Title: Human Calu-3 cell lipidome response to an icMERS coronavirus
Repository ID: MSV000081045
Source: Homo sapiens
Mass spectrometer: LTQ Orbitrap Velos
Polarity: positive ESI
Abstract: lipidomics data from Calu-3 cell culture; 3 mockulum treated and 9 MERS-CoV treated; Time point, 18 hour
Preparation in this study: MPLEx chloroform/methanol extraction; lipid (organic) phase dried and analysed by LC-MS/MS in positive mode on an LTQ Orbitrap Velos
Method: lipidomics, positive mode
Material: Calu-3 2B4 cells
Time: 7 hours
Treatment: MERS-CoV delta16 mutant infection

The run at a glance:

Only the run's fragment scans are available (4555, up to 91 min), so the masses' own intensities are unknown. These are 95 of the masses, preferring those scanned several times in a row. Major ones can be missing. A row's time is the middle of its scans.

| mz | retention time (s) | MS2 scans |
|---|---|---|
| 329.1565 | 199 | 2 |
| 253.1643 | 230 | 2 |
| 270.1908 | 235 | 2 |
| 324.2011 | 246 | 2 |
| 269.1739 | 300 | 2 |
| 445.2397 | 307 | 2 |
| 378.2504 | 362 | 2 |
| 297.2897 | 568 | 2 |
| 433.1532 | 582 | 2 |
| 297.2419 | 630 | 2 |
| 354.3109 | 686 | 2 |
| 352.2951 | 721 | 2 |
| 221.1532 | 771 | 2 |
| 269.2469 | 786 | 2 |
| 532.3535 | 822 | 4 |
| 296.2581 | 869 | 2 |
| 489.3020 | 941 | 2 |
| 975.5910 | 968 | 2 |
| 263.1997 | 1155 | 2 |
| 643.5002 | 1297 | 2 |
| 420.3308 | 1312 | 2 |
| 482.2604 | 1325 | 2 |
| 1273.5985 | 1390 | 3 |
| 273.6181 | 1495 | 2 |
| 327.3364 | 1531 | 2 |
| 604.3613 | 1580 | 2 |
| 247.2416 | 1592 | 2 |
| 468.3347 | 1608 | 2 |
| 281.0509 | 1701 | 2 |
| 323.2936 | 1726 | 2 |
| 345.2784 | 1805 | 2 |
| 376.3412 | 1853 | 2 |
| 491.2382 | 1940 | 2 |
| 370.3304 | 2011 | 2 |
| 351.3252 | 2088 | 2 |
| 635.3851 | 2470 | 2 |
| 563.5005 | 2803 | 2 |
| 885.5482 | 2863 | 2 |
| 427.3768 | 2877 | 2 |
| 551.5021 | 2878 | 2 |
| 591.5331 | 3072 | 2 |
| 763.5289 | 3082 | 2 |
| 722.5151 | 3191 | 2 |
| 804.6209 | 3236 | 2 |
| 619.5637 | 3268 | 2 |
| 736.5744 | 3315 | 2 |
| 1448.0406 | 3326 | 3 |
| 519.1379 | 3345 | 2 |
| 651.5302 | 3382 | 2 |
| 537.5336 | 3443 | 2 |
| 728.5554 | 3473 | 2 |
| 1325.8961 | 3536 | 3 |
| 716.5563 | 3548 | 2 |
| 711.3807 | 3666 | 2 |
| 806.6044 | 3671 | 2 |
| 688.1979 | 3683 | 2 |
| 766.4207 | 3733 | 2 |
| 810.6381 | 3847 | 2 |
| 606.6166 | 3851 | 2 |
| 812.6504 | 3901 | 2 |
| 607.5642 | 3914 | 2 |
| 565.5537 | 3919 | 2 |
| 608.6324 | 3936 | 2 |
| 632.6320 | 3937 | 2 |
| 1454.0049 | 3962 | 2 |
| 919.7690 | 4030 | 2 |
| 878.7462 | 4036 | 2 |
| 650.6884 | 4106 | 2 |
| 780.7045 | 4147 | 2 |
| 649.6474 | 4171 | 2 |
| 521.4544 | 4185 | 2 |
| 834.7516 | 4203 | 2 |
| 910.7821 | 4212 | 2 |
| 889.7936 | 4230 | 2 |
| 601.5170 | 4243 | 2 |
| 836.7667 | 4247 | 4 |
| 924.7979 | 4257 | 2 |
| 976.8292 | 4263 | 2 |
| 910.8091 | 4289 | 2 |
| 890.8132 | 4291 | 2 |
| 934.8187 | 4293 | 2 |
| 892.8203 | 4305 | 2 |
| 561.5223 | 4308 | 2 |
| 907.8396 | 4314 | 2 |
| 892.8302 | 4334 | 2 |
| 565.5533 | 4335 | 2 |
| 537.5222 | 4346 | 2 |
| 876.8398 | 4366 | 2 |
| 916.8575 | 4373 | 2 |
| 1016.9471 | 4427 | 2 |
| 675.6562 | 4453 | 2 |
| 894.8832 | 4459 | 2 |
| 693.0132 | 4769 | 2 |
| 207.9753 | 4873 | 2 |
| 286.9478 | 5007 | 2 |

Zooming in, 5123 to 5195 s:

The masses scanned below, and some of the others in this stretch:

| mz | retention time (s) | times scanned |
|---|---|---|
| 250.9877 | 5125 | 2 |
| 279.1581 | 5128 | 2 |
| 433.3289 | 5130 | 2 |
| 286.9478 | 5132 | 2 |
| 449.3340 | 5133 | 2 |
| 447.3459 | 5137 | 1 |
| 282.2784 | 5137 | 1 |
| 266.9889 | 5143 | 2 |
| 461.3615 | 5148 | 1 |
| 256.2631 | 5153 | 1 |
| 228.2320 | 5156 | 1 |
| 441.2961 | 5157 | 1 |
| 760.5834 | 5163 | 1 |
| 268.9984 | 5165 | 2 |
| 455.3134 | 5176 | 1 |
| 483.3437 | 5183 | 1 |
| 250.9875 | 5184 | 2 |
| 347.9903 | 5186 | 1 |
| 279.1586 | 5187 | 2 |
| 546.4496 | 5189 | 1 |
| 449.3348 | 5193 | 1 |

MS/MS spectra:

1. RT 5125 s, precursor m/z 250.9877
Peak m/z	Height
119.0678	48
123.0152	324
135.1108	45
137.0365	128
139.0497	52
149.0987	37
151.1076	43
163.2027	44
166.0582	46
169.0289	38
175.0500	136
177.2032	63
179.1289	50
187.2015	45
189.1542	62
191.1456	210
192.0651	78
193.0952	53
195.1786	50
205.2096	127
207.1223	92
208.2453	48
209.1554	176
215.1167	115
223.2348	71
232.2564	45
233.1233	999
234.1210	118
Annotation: Reads as inorganic or metal-containing ion. This scan alone may not settle the call.

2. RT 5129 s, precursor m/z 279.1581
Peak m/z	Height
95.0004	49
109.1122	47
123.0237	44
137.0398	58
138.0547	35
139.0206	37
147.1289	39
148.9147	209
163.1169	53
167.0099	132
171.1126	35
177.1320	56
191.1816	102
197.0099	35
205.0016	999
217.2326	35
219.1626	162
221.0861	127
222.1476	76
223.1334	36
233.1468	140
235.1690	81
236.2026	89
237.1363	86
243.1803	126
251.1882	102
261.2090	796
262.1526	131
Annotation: Ion formula C16H23O4+; adduct and structure open. This scan alone may not settle the call. Much of the strong signal is not assigned to this ion.

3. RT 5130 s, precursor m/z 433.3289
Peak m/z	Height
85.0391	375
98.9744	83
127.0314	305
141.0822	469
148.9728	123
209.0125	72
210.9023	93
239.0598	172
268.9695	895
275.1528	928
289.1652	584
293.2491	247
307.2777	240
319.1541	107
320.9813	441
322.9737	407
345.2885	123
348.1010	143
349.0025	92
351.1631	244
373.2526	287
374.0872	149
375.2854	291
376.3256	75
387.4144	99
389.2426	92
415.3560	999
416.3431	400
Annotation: Tentative composition C27H45O4+. This scan alone may not settle the call. Much of the strong signal is not assigned to this ion.

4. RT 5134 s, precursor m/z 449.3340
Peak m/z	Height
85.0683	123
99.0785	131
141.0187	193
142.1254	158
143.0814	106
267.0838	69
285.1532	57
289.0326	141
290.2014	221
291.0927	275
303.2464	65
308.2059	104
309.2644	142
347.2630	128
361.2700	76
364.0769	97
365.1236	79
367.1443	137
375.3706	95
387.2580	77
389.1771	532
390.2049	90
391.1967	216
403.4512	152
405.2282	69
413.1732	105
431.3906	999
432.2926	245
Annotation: Low-mass fragments fit 143.0814 C6H11N2O2+, 141.0187 C6H5O4+.

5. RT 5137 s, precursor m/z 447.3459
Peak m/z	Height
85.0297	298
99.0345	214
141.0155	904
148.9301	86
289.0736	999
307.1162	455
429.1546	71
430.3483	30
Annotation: Tentative composition C28H47O4+. This scan alone may not settle the call. Much of the strong signal is not assigned to this ion.

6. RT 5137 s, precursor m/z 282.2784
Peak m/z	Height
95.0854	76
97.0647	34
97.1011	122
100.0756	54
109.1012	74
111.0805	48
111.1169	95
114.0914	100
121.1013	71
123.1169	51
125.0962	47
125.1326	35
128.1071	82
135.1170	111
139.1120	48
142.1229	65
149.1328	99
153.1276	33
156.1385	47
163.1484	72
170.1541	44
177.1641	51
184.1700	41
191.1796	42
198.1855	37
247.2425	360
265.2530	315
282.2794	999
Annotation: A weak lead: FA 18:1 amide, C18H35NO, [M+H]+.
Fragment ions:
- 95.0854 C7H11+ loss of C11H25NO
- 97.0647 C6H9O+ loss of C12H27N
- 97.1011 C7H13+ loss of C11H23NO
- 100.0756 C5H10NO+ loss of C13H26
- 109.1012 C8H13+ loss of C10H23NO
- 111.0805 C7H11O+ loss of C11H25N
- 111.1169 C8H15+ loss of C10H21NO
- 114.0914 C6H12NO+ loss of C12H24
- 121.1013 C9H13+
- 123.1169 C9H15+ loss of C9H21NO
- 125.0962 C8H13O+ loss of C10H23N
- 125.1326 C9H17+ loss of C9H19NO
- 128.1071 C7H14NO+ loss of C11H22
- 135.1170 C10H15+
- 139.1120 C9H15O+ loss of C9H21N
- 142.1229 C8H16NO+ loss of C10H20
- 149.1328 C11H17+
- 153.1276 C10H17O+ loss of C8H19N
- 156.1385 C9H18NO+ loss of C9H18
- 170.1541 C10H20NO+ loss of C8H16
- 184.1700 C11H22NO+ loss of C7H14
- 198.1855 C12H24NO+ loss of C6H12
- 247.2425 C18H31+ loss of H2O + NH3
- 265.2530 C18H33O+ loss of NH3
- 282.2794 precursor

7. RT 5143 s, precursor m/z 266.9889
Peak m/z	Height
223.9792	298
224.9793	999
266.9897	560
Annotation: Reads as inorganic or metal-containing ion.

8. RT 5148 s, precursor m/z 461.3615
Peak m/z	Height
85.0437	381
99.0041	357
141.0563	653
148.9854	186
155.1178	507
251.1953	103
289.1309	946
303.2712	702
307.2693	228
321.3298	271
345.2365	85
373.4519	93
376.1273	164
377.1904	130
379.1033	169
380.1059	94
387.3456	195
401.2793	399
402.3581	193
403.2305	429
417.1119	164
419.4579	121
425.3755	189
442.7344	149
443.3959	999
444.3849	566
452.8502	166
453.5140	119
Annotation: Tentative composition C29H49O4+. This scan alone may not settle the call. Much of the strong signal is not assigned to this ion.

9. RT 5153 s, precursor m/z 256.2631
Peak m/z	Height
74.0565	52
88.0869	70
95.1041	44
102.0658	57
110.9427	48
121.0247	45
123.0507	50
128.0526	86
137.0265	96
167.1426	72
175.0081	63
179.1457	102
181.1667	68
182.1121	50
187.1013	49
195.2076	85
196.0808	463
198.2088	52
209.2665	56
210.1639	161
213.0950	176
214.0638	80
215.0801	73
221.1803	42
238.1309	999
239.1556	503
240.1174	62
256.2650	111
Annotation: Tentative composition C16H34NO+. This scan alone may not settle the call. Much of the strong signal is not assigned to this ion.

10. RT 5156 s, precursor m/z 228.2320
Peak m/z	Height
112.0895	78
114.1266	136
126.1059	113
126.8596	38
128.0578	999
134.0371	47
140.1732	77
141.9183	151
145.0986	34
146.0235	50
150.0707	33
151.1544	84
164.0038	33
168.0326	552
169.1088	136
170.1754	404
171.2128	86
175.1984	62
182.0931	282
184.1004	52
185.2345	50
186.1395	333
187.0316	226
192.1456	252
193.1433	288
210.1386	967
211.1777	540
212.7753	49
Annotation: Tentative composition C14H30NO+. This scan alone may not settle the call. Much of the strong signal is not assigned to this ion.

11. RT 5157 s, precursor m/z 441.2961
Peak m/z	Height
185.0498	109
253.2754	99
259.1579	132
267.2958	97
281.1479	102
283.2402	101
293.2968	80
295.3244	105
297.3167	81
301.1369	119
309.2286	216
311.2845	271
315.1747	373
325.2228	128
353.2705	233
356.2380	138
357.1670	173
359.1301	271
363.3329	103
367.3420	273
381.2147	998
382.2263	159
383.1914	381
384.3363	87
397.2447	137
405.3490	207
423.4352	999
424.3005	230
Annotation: Tentative composition C26H42NaO4+. This scan alone may not settle the call.

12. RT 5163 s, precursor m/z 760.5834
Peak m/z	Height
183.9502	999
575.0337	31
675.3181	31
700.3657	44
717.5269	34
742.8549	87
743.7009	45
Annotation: Ion formula C42H83NO8P+; adduct and structure open. This scan alone may not settle the call. Much of the strong signal is not assigned to this ion.

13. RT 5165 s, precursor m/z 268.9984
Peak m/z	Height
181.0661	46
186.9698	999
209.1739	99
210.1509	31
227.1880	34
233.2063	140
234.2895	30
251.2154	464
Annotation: Probably not a sample metabolite as such: salt cluster ion, C6H9O6Na4+. This scan alone may not settle the call.

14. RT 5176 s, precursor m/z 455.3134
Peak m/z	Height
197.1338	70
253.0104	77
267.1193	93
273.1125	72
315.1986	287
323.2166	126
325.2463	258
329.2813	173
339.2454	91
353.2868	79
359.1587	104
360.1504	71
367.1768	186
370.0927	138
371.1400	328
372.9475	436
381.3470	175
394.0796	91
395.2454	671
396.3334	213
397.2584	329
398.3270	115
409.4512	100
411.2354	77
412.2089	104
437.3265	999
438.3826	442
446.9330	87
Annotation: Tentative composition C27H44NaO4+. This ion alone may not settle the call.

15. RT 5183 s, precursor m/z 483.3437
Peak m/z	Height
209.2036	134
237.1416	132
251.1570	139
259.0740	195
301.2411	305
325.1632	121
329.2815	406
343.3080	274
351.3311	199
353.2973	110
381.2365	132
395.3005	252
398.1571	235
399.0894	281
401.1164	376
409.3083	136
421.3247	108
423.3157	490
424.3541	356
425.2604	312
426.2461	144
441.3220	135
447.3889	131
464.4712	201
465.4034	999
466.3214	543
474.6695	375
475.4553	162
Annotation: Tentative composition C29H48NaO4+. This ion alone may not settle the call.

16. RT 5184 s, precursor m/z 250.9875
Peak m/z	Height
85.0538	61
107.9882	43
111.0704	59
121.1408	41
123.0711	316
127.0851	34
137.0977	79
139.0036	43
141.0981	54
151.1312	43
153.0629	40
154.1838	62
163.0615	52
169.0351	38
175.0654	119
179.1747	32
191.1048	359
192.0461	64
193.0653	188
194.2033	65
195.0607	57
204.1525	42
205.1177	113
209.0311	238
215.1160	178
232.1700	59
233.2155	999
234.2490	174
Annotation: Reads as inorganic or metal-containing ion. This scan alone may not settle the call.

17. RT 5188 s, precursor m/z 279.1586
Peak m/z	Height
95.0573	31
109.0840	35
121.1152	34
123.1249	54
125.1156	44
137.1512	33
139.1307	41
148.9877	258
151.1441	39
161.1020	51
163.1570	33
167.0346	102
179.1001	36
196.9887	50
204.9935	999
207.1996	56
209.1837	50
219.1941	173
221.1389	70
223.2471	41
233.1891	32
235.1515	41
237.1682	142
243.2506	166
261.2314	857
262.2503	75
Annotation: Ion formula C16H23O4+; adduct and structure open. This scan alone may not settle the call. Much of the strong signal is not assigned to this ion.

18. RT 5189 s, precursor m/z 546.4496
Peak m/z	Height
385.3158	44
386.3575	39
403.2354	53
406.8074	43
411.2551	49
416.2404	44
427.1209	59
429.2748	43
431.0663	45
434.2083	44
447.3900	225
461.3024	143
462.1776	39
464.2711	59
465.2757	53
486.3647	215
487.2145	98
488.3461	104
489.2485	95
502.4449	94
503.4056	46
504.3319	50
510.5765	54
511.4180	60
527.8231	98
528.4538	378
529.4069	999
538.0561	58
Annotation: Tentative composition C34H60NO4+. This scan alone may not settle the call.

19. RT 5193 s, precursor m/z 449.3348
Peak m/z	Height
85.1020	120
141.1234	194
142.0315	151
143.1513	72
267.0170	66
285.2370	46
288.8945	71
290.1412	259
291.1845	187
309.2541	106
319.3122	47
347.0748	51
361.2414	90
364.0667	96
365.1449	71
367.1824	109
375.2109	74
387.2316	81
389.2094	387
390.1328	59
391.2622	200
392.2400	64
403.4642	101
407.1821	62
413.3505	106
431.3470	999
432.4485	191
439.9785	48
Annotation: Tentative composition C26H45N2O4+. This scan alone may not settle the call. Much of the strong signal is not assigned to this ion.

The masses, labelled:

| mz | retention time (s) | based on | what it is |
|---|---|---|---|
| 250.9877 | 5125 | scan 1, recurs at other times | probably an inorganic or metal-containing ion (perhaps background, or a peak's tail) |
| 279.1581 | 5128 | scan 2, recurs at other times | probably C16H23O4+ (the spectrum may be mixed) (perhaps background, or a peak's tail) |
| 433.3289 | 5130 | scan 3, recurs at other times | tentatively C27H45O4+ (the spectrum may be mixed) (perhaps background, or a peak's tail) |
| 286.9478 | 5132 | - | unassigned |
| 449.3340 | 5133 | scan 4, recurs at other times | unassigned (perhaps background, or a peak's tail) |
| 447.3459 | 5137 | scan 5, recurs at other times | tentatively C28H47O4+ (the spectrum may be mixed) (perhaps background, or a peak's tail) |
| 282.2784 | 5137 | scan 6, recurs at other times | tentatively FA 18:1 amide, C18H35NO [M+H]+, usually a lab contaminant (perhaps background, or a peak's tail) |
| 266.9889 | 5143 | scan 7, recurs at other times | probably an inorganic or metal-containing ion (perhaps background, or a peak's tail) |
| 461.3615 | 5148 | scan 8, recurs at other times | tentatively C29H49O4+ (the spectrum may be mixed) (perhaps background, or a peak's tail) |
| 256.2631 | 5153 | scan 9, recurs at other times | tentatively C16H34NO+ (the spectrum may be mixed) (perhaps background, or a peak's tail) |
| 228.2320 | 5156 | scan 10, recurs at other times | tentatively C14H30NO+ (the spectrum may be mixed) (perhaps background, or a peak's tail) |
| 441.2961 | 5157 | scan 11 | tentatively C26H42NaO4+ |
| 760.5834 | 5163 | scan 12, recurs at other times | probably C42H83NO8P+ (the spectrum may be mixed) (perhaps background, or a peak's tail) |
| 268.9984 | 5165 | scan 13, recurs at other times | probably a salt cluster ion (perhaps background, or a peak's tail) |
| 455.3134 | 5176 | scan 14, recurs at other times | tentatively C27H44NaO4+ (perhaps background, or a peak's tail) |
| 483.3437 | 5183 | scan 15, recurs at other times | tentatively C29H48NaO4+ (perhaps background, or a peak's tail) |
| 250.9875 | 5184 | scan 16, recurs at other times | probably an inorganic or metal-containing ion (perhaps background, or a peak's tail) |
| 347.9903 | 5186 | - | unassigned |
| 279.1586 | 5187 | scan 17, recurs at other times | probably C16H23O4+ (the spectrum may be mixed) (perhaps background, or a peak's tail) |
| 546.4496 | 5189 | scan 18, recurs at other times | tentatively C34H60NO4+ (perhaps background, or a peak's tail) |
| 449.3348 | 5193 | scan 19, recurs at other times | tentatively C26H45N2O4+ (the spectrum may be mixed) (perhaps background, or a peak's tail) |